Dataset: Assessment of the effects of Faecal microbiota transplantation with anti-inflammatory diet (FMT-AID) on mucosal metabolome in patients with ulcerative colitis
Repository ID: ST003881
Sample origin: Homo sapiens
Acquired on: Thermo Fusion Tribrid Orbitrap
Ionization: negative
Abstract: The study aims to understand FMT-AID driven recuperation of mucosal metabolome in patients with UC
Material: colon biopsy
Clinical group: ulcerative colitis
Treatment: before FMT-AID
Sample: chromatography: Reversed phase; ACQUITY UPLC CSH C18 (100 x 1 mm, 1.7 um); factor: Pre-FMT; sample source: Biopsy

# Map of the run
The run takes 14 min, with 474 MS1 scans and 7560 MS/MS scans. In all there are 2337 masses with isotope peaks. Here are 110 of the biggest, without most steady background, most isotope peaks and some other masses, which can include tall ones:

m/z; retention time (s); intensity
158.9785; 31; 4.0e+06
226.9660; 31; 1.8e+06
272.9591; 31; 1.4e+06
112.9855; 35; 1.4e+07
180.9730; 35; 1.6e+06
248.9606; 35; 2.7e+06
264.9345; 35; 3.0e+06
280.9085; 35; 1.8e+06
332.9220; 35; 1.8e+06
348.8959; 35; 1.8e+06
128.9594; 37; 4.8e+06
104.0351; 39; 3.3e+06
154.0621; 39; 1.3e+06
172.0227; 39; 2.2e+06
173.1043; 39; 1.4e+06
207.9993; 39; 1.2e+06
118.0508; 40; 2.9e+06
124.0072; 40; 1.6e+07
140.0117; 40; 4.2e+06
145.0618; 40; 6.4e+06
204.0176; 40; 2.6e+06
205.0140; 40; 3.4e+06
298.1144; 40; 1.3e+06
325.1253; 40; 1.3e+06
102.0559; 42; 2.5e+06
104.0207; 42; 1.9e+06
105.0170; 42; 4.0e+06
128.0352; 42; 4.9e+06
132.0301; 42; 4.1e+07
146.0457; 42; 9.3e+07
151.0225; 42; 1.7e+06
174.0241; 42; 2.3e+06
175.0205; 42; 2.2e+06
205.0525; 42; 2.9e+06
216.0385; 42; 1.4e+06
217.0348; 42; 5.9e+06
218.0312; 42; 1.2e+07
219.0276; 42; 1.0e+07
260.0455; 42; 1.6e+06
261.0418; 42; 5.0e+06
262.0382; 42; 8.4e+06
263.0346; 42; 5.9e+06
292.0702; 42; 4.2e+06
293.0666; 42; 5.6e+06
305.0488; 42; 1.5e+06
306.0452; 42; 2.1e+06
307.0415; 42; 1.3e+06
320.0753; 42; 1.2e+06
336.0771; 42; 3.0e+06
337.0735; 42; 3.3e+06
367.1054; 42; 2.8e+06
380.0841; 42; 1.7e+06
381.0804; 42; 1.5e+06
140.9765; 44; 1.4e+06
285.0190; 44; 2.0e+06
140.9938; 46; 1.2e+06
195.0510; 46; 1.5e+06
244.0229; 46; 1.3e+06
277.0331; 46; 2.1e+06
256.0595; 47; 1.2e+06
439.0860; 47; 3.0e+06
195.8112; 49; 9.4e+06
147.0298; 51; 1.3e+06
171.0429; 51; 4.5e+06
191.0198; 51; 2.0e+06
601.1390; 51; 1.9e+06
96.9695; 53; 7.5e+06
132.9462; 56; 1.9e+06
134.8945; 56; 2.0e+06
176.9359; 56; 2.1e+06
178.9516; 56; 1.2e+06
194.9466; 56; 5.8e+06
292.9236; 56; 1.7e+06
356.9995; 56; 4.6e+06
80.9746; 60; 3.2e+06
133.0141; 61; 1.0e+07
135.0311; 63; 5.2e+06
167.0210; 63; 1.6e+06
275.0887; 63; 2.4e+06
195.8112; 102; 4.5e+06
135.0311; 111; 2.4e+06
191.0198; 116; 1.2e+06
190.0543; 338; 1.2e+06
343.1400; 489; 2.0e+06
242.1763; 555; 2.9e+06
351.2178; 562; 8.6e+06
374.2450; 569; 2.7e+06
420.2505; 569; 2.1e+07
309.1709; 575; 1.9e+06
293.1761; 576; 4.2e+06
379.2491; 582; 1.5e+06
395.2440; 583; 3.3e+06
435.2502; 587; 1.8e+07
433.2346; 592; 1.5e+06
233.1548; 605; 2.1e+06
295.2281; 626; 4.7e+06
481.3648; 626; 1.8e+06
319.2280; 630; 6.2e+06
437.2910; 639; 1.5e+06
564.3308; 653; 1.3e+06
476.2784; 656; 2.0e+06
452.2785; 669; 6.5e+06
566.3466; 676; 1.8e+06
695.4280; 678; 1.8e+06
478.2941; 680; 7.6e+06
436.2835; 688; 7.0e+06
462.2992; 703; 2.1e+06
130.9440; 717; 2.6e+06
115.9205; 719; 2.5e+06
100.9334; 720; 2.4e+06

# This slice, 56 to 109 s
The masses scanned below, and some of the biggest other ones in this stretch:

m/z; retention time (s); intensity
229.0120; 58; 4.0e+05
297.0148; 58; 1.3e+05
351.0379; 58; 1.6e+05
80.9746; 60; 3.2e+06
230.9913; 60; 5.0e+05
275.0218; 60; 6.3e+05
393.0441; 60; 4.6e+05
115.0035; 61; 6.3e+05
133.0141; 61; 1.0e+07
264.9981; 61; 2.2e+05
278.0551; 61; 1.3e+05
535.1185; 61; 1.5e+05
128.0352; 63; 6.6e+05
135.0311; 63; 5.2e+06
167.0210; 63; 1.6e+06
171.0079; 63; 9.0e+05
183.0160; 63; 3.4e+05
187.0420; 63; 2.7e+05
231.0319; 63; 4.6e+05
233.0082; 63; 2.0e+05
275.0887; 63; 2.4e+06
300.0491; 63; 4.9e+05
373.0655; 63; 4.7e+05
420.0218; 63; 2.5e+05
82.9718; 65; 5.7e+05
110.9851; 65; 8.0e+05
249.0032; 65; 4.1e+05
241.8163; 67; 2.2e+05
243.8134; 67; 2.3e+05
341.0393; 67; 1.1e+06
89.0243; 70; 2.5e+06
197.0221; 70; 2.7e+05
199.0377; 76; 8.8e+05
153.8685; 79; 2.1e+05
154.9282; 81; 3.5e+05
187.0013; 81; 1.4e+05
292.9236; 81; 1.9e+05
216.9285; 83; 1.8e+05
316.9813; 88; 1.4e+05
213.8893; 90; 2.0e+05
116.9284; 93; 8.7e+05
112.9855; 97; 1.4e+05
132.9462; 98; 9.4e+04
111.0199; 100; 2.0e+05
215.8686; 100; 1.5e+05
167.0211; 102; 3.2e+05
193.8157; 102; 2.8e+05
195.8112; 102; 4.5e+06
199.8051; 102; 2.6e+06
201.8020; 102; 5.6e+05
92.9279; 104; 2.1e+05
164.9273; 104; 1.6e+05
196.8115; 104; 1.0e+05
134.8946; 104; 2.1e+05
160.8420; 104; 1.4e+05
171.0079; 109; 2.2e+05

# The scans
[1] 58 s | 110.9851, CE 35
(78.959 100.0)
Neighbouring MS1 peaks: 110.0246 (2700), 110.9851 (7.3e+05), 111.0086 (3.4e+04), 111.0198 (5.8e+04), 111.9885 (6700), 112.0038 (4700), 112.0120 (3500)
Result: [M-H]- of CH5O4P, probably Methyl dihydrogen phosphate, COP(=O)(O)O. A better scan would help confirm this.
Possible structures for CH5O4P [M-H]- (probability): Methyl dihydrogen phosphate, COP(=O)(O)O, p=77% | something else, p=23%
Annotated peaks: 78.959: O3P- metaphosphate

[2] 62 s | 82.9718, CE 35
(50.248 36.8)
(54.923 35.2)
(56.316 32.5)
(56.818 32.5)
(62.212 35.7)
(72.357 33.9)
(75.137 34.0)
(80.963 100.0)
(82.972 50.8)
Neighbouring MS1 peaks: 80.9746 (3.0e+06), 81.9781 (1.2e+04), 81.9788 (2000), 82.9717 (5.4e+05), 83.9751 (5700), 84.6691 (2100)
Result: Likely inorganic or metal-containing ion. A better scan would help confirm this.

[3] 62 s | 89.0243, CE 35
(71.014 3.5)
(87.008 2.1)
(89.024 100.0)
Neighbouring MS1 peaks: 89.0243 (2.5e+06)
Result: [M-H]- of C3H6O3; best candidate, uncertain: Lactic acid, CC(O)C(=O)O. A better scan would help confirm this.
Possible structures for C3H6O3 [M-H]- (probability): Lactic acid, CC(O)C(=O)O, p=67% | Dihydroxyacetone, O=C(CO)CO, p=7% | something else, p=26%
Annotated peaks: 71.014: C3H3O2- | 89.024: precursor

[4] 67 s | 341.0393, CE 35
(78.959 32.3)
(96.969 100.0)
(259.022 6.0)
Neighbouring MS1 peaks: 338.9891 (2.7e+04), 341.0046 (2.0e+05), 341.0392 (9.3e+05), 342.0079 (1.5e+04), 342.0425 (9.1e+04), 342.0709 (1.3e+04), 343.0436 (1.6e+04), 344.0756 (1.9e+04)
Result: Likely inorganic or metal-containing ion.

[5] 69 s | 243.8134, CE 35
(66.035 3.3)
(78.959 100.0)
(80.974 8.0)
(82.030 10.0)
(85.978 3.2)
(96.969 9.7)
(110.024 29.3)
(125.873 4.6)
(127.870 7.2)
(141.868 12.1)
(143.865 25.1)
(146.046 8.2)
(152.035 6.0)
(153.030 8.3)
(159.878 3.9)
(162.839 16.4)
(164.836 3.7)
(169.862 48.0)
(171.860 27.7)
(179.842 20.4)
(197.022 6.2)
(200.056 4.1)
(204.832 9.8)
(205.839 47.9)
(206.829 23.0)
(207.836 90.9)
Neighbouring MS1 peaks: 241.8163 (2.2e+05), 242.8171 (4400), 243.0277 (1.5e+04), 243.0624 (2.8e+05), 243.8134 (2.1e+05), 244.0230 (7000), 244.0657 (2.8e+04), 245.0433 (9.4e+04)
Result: Likely inorganic or metal-containing ion.

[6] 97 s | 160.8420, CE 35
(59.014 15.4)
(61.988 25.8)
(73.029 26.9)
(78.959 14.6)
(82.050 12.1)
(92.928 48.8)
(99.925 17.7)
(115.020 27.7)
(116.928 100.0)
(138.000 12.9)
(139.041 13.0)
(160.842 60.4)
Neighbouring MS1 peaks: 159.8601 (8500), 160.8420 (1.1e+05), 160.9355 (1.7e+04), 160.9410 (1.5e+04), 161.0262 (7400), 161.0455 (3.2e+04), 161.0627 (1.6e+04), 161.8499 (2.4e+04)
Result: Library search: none. No formula scored well.

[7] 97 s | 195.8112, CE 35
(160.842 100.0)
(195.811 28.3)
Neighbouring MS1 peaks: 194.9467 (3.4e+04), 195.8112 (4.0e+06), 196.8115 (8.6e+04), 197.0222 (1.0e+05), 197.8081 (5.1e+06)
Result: Likely inorganic or metal-containing ion.

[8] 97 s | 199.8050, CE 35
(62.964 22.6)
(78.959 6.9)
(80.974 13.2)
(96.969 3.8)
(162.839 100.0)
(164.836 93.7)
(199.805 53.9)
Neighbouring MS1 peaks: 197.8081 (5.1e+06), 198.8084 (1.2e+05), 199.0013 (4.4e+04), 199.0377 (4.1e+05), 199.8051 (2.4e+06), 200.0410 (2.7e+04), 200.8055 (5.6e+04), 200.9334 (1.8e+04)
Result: Likely inorganic or metal-containing ion.

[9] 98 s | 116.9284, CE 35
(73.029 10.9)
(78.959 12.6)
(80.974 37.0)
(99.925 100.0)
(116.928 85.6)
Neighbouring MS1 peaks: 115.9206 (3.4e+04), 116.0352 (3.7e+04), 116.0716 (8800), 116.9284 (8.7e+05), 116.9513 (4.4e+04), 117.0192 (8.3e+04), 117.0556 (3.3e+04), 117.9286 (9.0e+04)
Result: Likely inorganic or metal-containing ion.

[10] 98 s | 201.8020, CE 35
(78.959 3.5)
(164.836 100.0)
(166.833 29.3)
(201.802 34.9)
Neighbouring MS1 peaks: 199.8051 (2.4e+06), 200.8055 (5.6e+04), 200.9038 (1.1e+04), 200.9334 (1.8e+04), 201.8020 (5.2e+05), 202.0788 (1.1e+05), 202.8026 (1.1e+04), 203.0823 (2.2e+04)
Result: Likely inorganic or metal-containing ion.

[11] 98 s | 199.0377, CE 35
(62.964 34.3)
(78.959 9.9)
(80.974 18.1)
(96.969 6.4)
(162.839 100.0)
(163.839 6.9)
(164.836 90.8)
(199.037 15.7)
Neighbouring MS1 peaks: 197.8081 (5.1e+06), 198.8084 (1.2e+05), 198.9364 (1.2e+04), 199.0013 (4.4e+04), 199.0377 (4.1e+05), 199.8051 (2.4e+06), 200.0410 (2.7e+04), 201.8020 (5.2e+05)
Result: Ion C5H12O6P-, likely [M-H]- of C5H13O6P; structure open. Much of the strong signal is not assigned to this ion.

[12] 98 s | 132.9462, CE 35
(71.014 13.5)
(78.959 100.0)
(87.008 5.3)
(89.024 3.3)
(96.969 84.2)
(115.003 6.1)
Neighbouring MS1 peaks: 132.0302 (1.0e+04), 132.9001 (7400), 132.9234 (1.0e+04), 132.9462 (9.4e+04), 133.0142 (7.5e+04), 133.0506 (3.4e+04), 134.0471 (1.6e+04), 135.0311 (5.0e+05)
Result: Likely inorganic or metal-containing ion. The spectrum may be mixed.

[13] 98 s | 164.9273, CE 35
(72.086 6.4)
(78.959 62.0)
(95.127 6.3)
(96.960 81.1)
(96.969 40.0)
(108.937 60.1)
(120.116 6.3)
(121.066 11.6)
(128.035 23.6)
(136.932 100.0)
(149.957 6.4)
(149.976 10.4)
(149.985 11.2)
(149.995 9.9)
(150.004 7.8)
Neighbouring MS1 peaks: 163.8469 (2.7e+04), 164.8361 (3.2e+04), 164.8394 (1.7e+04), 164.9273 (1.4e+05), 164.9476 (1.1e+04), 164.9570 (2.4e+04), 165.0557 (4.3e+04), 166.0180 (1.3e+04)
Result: Likely inorganic or metal-containing ion. The spectrum may be mixed.

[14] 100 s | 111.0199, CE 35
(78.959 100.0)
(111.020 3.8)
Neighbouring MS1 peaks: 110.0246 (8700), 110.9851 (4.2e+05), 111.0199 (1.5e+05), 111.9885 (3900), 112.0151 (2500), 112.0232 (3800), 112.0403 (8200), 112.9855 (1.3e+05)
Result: Likely inorganic or metal-containing ion. The spectrum may be mixed.

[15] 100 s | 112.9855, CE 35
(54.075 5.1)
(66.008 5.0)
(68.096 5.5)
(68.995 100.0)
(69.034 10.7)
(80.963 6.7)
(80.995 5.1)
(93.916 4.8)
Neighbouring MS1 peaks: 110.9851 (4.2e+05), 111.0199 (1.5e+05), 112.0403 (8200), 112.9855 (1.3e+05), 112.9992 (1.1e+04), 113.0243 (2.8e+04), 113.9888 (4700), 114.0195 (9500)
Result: [M-H]- of C2HF3O2, probably Trifluoroacetic acid, O=C(O)C(F)(F)F. Likely class: Carboxylic acids and derivatives.
Possible structures for C2HF3O2 [M-H]- (probability): Trifluoroacetic acid, O=C(O)C(F)(F)F, p=79% | something else, p=21%
Annotated peaks: 68.995: CF3-

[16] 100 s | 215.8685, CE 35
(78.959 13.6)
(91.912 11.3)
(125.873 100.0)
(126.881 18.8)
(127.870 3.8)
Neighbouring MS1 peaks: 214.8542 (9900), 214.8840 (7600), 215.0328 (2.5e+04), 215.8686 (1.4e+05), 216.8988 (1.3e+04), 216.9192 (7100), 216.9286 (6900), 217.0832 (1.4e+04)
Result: Likely inorganic or metal-containing ion.

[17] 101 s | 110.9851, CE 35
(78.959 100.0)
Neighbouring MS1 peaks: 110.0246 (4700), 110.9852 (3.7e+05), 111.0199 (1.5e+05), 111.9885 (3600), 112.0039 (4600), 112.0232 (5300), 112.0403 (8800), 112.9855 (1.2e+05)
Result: [M-H]- of CH5O4P, probably Methyl dihydrogen phosphate, COP(=O)(O)O. A better scan would help confirm this.
Possible structures for CH5O4P [M-H]- (probability): Methyl dihydrogen phosphate, COP(=O)(O)O, p=77% | something else, p=23%
Annotated peaks: 78.959: O3P- metaphosphate

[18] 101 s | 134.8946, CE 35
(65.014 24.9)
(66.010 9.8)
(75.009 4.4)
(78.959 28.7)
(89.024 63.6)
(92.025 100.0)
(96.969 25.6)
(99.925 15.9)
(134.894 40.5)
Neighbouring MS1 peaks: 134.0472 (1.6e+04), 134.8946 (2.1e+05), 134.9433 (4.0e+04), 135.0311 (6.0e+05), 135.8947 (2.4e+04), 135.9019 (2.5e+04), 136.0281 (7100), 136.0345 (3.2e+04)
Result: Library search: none. No formula scored well. The spectrum may be mixed.

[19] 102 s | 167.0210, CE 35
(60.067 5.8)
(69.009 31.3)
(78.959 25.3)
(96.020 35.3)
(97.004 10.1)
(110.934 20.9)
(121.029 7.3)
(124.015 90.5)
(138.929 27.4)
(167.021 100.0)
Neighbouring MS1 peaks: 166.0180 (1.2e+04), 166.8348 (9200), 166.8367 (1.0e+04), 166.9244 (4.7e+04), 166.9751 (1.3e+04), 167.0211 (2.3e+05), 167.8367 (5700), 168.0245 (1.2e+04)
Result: [M-H]- of C5H4N4O3, probably Uric acid, O=c1[nH]c(=O)c2[nH]c(O)nc2[nH]1. Likely class: Imidazopyrimidines.
Possible structures for C5H4N4O3 [M-H]- (probability): Uric acid, O=c1[nH]c(=O)c2[nH]c(O)nc2[nH]1, p=84% | 2,4-dihydro-1H-pyrazolo[4,3-d]pyrimidine-3,5,7-trione, O=c1[nH]c(=O)c2[nH][nH]c(=O)c2[nH]1, p=3% | something else, p=13%
Annotated peaks: 69.009: C2HN2O- | 96.020: C3H2N3O- | 97.004: C3HN2O2- | 124.015: C4H2N3O2- | 167.021: precursor

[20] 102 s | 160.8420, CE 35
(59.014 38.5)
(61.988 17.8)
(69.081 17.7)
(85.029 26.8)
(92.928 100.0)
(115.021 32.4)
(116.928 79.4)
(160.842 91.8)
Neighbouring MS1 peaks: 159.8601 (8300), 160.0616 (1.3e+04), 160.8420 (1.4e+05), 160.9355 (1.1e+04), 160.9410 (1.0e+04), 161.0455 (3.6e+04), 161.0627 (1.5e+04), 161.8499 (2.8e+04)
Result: Likely inorganic or metal-containing ion. A better scan would help confirm this.

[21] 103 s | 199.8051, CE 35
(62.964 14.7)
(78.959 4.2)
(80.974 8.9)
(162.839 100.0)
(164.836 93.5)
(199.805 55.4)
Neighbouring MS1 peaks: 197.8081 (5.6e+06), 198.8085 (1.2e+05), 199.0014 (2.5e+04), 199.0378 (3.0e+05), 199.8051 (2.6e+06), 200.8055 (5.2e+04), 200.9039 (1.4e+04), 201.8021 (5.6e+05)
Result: Likely inorganic or metal-containing ion.

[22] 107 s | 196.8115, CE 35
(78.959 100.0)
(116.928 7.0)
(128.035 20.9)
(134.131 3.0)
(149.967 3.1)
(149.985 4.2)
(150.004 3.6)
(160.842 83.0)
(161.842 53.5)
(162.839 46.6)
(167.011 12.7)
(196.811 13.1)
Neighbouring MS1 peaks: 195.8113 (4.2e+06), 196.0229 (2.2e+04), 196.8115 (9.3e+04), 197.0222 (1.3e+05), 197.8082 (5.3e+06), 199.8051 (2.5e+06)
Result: Likely inorganic or metal-containing ion. The spectrum may be mixed.

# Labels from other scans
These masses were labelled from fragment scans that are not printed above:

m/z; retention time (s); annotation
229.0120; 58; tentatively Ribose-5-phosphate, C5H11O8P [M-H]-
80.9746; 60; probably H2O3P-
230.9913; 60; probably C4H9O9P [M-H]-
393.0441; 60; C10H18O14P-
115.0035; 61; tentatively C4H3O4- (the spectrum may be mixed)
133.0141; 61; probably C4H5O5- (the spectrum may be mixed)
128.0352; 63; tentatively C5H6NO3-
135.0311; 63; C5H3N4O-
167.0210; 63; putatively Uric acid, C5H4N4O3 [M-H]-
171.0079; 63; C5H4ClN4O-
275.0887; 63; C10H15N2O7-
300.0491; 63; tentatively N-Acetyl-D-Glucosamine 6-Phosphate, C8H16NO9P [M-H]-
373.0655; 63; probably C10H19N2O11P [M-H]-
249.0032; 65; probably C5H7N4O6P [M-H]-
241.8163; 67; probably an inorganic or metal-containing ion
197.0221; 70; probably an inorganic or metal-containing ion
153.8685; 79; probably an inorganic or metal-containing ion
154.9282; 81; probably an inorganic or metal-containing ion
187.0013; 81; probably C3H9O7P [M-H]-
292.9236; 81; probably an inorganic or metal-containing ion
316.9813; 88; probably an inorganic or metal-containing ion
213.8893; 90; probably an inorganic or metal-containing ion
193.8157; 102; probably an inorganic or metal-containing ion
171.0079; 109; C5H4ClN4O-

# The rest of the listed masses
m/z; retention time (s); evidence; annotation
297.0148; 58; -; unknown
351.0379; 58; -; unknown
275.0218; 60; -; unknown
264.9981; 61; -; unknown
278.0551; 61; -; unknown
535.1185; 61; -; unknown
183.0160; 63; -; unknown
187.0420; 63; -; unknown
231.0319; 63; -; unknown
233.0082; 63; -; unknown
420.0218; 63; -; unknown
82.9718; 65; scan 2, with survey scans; probably an isotope peak of 80.9746
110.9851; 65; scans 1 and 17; likely Methyl dihydrogen phosphate, CH5O4P [M-H]-
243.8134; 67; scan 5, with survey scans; probably an isotope peak of 241.8163
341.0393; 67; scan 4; probably an inorganic or metal-containing ion
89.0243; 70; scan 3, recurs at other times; tentatively Lactic acid, C3H6O3 [M-H]- (perhaps background, or a peak's tail)
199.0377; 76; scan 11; probably C5H13O6P [M-H]- (the spectrum may be mixed)
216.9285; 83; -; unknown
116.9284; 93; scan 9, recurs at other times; probably an inorganic or metal-containing ion (perhaps background, or a peak's tail)
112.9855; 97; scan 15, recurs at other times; likely Trifluoroacetic acid, C2HF3O2 [M-H]-, usually a lab contaminant (perhaps background, or a peak's tail)
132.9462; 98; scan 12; probably an inorganic or metal-containing ion
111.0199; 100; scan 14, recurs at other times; probably an inorganic or metal-containing ion (perhaps background, or a peak's tail)
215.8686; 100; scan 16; probably an inorganic or metal-containing ion
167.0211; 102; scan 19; likely Uric acid, C5H4N4O3 [M-H]-
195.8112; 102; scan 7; probably an inorganic or metal-containing ion
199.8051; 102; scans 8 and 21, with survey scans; probably an isotope peak of 197.8081
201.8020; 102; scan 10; probably an inorganic or metal-containing ion
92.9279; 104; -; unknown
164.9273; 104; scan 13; probably an inorganic or metal-containing ion
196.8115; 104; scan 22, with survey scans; probably an isotope peak of 195.8112
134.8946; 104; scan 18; unknown
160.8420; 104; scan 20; probably an inorganic or metal-containing ion